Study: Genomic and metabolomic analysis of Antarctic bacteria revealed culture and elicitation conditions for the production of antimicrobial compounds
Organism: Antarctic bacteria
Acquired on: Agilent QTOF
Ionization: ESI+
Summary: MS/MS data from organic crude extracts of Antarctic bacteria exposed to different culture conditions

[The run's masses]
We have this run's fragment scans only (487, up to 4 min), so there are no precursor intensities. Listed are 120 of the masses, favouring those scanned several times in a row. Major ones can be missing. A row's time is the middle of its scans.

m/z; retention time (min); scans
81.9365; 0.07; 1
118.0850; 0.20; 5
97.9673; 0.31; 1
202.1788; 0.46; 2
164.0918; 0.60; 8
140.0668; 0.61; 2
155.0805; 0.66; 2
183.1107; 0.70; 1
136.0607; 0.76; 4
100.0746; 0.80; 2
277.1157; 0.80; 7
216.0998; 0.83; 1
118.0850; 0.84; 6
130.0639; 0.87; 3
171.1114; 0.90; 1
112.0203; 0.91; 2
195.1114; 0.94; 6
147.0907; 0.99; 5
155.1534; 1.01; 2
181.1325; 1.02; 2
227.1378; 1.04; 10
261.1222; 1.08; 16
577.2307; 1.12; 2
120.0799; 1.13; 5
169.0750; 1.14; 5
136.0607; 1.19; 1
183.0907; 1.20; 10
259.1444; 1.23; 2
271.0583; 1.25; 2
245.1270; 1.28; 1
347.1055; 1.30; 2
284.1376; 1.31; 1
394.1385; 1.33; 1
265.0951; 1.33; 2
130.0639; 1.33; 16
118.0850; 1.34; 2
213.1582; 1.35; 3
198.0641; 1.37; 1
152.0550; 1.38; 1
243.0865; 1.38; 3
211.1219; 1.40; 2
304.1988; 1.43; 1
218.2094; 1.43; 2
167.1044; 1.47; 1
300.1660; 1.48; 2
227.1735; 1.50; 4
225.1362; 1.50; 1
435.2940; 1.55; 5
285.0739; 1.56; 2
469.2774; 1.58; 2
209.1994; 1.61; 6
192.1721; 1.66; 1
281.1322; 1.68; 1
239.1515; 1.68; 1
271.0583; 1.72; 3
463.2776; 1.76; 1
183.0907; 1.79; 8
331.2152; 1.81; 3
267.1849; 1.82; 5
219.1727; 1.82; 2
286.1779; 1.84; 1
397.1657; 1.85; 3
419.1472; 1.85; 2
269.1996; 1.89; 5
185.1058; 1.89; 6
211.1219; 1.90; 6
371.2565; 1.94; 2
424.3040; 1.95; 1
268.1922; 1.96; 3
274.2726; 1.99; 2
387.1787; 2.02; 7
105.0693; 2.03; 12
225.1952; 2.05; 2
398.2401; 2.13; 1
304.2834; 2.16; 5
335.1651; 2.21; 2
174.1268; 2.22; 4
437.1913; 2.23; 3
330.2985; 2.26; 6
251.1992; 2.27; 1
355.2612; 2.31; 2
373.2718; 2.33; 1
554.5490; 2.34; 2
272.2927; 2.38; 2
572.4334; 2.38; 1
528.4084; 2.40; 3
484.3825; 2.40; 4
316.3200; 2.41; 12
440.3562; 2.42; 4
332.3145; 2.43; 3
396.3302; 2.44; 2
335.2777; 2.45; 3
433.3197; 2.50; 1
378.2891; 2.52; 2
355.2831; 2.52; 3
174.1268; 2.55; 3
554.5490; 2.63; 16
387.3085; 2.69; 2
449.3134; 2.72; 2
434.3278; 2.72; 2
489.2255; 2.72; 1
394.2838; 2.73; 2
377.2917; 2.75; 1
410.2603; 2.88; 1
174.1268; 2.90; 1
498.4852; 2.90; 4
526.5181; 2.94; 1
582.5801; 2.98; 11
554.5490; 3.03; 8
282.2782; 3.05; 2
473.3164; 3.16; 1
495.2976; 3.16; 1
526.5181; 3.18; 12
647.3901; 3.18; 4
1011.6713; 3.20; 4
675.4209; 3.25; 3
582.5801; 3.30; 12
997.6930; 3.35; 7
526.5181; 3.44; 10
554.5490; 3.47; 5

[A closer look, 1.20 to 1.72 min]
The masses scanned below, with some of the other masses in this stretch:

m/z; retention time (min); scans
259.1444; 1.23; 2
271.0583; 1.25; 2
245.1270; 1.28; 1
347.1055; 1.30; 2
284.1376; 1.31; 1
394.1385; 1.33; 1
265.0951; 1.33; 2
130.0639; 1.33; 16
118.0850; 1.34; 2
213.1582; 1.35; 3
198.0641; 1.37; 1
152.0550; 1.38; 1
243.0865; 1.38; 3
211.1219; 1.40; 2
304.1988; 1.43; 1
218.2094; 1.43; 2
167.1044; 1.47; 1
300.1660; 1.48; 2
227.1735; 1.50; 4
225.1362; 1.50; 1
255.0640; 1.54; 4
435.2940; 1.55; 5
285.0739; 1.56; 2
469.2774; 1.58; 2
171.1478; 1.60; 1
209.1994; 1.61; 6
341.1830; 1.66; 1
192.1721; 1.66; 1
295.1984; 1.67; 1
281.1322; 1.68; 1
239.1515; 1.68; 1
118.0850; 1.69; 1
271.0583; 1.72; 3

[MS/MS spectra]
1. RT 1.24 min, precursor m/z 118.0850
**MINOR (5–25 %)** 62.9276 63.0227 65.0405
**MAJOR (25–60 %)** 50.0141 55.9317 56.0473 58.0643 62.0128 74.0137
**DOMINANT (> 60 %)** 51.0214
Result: Ion formula C5H12NO2+; adduct and structure open. This scan alone may not settle the call.

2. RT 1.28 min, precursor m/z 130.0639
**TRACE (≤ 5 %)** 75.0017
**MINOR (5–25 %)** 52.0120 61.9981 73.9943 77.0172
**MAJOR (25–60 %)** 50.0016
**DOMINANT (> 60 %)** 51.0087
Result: [M+H]+ of C9H7N, probably Quinoline, c1ccc2ncccc2c1.
Annotated peaks:
  50.0016 C3N+
Chance of each structure for C9H7N [M+H]+:
  Quinoline, c1ccc2ncccc2c1, p=0.74
  Isoquinoline, c1ccc2cnccc2c1, p=0.06
  something else, p=0.20

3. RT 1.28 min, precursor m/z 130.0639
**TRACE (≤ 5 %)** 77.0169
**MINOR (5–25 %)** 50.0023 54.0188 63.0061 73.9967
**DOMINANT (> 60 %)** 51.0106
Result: [M+H]+ of C9H7N, probably Quinoline, c1ccc2ncccc2c1.
Annotated peaks:
  50.0023 C3N+
Chance of each structure for C9H7N [M+H]+:
  Quinoline, c1ccc2ncccc2c1, p=0.74
  Isoquinoline, c1ccc2cnccc2c1, p=0.06
  something else, p=0.20

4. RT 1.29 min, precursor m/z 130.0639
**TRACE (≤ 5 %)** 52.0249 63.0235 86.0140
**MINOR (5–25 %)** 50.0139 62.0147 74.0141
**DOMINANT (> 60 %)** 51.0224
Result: Level 3: C9H7N | [M+H]+ | Quinoline or isomer | c1ccc2ncccc2c1. Class: Organoheterocyclic compounds > Quinolines and derivatives.
Annotated peaks:
  51.0224 C4H3+
  63.0235 C5H3+

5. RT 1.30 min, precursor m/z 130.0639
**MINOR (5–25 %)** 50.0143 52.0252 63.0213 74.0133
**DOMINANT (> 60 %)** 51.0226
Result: Tentative: Quinoline (C9H7N, [M+H]+), c1ccc2ncccc2c1, or a close isomer. Compound class: Organoheterocyclic compounds / Quinolines and derivatives.
Annotated peaks:
  51.0226 C4H3+
  63.0213 C5H3+

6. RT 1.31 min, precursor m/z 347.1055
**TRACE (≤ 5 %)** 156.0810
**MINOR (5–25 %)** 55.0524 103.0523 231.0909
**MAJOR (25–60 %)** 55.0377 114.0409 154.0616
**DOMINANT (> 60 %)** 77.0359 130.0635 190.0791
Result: Fragments with one fitting formula: 55.0524 C4H7+. Candidate ion formulas, none certain: C17H19N2O4S+, score 0.46. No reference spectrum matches.

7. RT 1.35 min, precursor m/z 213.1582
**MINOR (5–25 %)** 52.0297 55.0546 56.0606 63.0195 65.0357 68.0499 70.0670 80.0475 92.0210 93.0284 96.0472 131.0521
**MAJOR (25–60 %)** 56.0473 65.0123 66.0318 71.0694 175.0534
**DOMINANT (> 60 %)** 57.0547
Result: Ion formula C11H21N2O2+; adduct and structure open. This scan alone may not settle the call. Some main peaks are unassigned, so the spectrum may be mixed.

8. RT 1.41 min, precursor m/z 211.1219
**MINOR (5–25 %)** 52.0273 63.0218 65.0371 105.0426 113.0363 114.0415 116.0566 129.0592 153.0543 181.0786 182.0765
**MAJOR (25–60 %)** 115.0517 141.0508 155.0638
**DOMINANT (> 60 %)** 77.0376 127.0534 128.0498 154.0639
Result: C14H15N2+; most likely C14H14N2 as [M+H]+. No structure assigned. This scan alone may not settle the call.
Annotated peaks:
  63.0218 C5H3+
  65.0371 C5H5+
  77.0376 C6H5+
  127.0534 C10H7+
  128.0498 C9H6N+
  154.0639 C11H8N+

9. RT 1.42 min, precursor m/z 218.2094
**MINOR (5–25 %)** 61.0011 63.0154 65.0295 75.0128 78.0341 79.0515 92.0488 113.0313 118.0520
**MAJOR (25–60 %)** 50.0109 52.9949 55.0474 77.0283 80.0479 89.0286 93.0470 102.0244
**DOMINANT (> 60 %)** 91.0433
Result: Best ion formula, uncertain: C12H28NO2+. This scan alone may not settle the call. Some main peaks are unassigned, so the spectrum may be mixed.

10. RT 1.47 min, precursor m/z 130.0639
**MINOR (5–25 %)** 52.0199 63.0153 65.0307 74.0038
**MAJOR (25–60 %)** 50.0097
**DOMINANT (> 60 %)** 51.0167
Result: Best ion formula, uncertain: C9H8N+. Some main peaks are unassigned, so the spectrum may be mixed.

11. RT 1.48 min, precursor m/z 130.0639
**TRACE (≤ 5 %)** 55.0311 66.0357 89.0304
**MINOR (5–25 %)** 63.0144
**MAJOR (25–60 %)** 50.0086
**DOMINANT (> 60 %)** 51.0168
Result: Best ion formula, uncertain: C9H8N+. Some main peaks are unassigned, so the spectrum may be mixed.

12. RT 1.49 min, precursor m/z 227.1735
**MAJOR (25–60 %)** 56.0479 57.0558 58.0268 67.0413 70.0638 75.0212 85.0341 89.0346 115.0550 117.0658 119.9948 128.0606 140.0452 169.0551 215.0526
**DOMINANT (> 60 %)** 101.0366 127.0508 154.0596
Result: Best ion formula, uncertain: C12H23N2O2+. This scan alone may not settle the call.

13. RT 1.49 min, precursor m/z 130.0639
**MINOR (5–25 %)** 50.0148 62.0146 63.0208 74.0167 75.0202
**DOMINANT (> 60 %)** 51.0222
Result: Level 2: Quinoline | C9H7N | [M+H]+ | c1ccc2ncccc2c1. Class: Quinolines and derivatives.
Annotated peaks:
  51.0222 C4H3+

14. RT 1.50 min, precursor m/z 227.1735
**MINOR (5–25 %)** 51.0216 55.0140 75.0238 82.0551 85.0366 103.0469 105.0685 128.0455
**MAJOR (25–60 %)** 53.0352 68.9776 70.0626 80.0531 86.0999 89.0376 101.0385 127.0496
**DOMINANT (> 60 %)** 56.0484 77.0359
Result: Best ion formula, uncertain: C12H23N2O2+. This scan alone may not settle the call.
Annotated peaks:
  51.0216 C4H3+
  56.0484 C3H6N+
  89.0376 C7H5+
  101.0385 C8H5+
  105.0685 C8H9+
  127.0496 C5H7N2O2+
Chance of each structure for C12H22N2O2 [M+H]+:
  1-N,2-N-bis(prop-2-enoxy)cyclohexane-1,2-diamine, C=CCONC1CCCCC1NOCC=C, p=0.10
  CC(=NOCC(O)CNC(C)(C)C)C1C=C1 (in silico), p=0.08
  something else, p=0.82

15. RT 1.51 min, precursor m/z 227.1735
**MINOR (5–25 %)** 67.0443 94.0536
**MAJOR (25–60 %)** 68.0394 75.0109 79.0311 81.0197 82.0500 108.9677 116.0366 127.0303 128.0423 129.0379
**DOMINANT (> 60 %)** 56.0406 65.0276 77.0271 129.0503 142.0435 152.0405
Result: Best ion formula, uncertain: C12H23N2O2+. This scan alone may not settle the call. Some main peaks are unassigned, so the spectrum may be mixed.

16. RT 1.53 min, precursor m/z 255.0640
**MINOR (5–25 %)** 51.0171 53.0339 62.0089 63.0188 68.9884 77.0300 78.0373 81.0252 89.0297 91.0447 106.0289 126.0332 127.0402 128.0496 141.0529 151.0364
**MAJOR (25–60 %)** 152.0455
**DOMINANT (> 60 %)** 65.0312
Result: Best ion formula, uncertain: C15H11O4+. This scan alone may not settle the call. Some main peaks are unassigned, so the spectrum may be mixed.

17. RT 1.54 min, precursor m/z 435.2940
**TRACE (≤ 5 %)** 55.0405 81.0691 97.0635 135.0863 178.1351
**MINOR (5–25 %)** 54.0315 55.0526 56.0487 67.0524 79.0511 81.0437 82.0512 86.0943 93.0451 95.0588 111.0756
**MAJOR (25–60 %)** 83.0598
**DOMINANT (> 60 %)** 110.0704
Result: Fragments with one fitting formula: 56.0487 C3H6N+, 55.0526 C4H7+. No formula scored well. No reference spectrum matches.

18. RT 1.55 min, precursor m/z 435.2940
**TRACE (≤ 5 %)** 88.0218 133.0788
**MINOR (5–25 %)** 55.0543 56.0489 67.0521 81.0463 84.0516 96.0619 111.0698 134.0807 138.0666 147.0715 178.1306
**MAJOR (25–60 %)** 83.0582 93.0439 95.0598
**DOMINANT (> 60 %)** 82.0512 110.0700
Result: Fragments with one fitting formula: 134.0807 C5H12NO3+, 56.0489 C3H6N+, 55.0543 C4H7+. No formula scored well. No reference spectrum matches.

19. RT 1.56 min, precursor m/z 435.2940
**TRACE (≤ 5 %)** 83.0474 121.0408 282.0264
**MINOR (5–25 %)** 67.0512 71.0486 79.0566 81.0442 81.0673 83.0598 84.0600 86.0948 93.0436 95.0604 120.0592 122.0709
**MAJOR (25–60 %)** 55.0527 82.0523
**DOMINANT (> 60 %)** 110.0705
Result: Fragments with one fitting formula: 95.0604 C5H7N2+, 86.0948 C5H12N+, 55.0527 C4H7+. No formula scored well. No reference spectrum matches.

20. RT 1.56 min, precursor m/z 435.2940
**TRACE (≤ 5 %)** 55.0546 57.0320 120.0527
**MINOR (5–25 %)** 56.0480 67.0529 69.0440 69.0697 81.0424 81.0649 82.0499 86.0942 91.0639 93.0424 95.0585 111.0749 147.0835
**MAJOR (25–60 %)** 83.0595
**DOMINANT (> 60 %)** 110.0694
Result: Fragments with one fitting formula: 69.0697 C5H9+, 69.0440 C3H5N2+, 56.0480 C3H6N+. No formula scored well. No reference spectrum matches.

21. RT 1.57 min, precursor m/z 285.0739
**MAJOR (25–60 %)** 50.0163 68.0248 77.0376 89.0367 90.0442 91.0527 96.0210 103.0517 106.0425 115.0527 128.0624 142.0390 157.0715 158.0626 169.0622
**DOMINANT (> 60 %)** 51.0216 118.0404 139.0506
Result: C16H13O5+; most likely C16H12O5 as [M+H]+. No structure assigned.
Annotated peaks:
  51.0216 C4H3+
  77.0376 C6H5+
  89.0367 C7H5+
  91.0527 C7H7+
  115.0527 C9H7+
Chance of each structure for C16H12O5 [M+H]+:
  Glycitein, COc1cc2c(=O)c(-c3ccc(O)cc3)coc2cc1O, p=0.26
  something else, p=0.74

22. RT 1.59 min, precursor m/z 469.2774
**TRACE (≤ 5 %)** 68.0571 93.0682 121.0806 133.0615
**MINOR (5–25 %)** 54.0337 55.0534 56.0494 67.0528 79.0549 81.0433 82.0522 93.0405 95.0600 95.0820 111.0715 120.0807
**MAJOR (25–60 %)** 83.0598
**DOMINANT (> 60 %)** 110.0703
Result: Fragments with one fitting formula: 120.0807 C8H10N+, 79.0549 C6H7+, 56.0494 C3H6N+, 55.0534 C4H7+, 54.0337 C3H4N+. Commonly read as 120.0807 (phenylalanine immonium), though other structures fit. No formula scored well. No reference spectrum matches.

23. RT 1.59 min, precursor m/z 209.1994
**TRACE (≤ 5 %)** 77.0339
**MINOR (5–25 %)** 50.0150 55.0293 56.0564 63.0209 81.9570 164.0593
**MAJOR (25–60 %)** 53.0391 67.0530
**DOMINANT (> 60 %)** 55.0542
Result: Best ion formula, uncertain: C13H25N2+.
Annotated peaks:
  53.0391 C4H5+
  55.0293 C2H3N2+
  55.0542 C4H7+
  67.0530 C5H7+

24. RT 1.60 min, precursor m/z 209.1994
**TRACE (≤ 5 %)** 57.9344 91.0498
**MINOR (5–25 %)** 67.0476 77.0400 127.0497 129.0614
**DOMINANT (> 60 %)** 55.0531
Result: Ion formula C13H25N2+; adduct and structure open. This scan alone may not settle the call.
Annotated peaks:
  55.0531 C4H7+
  77.0400 C6H5+

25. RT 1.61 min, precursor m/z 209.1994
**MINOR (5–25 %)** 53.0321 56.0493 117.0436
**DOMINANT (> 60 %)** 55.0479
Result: Best ion formula, uncertain: C13H25N2+. This scan alone may not settle the call. Some main peaks are unassigned, so the spectrum may be mixed.

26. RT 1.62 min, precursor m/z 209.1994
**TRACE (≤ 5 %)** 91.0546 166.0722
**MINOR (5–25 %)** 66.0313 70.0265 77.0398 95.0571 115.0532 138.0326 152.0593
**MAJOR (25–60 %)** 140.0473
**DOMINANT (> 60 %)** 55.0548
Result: Ion formula C13H25N2+; adduct and structure open.
Annotated peaks:
  55.0548 C4H7+
  77.0398 C6H5+
  91.0546 C7H7+

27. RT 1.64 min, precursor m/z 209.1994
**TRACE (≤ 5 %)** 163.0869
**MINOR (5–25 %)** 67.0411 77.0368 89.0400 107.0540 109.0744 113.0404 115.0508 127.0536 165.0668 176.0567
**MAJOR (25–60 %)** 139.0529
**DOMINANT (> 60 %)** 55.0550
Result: Ion formula C13H25N2+; adduct and structure open. This scan alone may not settle the call. Some main peaks are unassigned, so the spectrum may be mixed.

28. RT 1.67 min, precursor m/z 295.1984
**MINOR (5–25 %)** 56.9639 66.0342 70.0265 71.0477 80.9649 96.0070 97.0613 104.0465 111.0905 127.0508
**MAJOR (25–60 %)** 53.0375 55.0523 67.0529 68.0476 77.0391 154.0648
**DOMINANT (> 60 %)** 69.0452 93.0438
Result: Fragments with one fitting formula: 77.0391 C6H5+, 69.0452 C3H5N2+, 66.0342 C4H4N+. Candidate ion formulas, none certain: C16H27N2O3+, score 0.14. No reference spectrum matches.

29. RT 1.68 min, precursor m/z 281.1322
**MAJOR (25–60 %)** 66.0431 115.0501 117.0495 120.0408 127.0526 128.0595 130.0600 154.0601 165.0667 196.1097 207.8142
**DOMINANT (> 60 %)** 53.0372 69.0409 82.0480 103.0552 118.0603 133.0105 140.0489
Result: No formula scored well. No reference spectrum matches.

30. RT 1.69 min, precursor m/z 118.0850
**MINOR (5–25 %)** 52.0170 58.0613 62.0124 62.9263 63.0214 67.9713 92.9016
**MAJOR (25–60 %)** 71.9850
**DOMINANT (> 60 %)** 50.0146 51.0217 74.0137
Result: Ion formula C5H12NO2+; adduct and structure open. This scan alone may not settle the call.

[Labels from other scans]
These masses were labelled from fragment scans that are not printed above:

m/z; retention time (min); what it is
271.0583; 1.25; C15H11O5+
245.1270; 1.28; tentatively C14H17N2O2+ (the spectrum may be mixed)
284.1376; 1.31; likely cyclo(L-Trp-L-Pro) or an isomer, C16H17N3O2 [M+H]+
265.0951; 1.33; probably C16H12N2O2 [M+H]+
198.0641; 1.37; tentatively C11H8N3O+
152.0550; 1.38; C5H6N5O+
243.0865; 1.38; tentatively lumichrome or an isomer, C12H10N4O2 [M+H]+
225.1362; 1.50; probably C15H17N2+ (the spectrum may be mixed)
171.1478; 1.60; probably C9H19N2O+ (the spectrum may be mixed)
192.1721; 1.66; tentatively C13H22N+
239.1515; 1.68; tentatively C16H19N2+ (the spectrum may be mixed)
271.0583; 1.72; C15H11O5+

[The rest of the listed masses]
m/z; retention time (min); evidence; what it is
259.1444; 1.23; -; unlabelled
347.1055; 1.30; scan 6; unlabelled
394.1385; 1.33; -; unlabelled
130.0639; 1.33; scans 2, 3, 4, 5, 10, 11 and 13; likely Quinoline, C9H7N [M+H]+
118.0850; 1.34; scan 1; probably C5H12NO2+
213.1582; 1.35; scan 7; probably C11H21N2O2+ (the spectrum may be mixed)
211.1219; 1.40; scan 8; probably C14H14N2 [M+H]+
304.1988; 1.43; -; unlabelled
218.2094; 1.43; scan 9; tentatively C12H28NO2+ (the spectrum may be mixed)
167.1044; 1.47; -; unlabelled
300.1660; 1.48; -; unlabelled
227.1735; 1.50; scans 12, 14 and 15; tentatively C12H23N2O2+
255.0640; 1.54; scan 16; tentatively C15H11O4+ (the spectrum may be mixed)
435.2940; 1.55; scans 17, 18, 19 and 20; unlabelled
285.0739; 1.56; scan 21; probably C16H12O5 [M+H]+
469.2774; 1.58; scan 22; unlabelled
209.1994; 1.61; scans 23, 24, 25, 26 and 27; tentatively C13H25N2+
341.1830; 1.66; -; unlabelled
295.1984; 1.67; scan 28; unlabelled
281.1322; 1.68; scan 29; unlabelled
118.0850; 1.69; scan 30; probably C5H12NO2+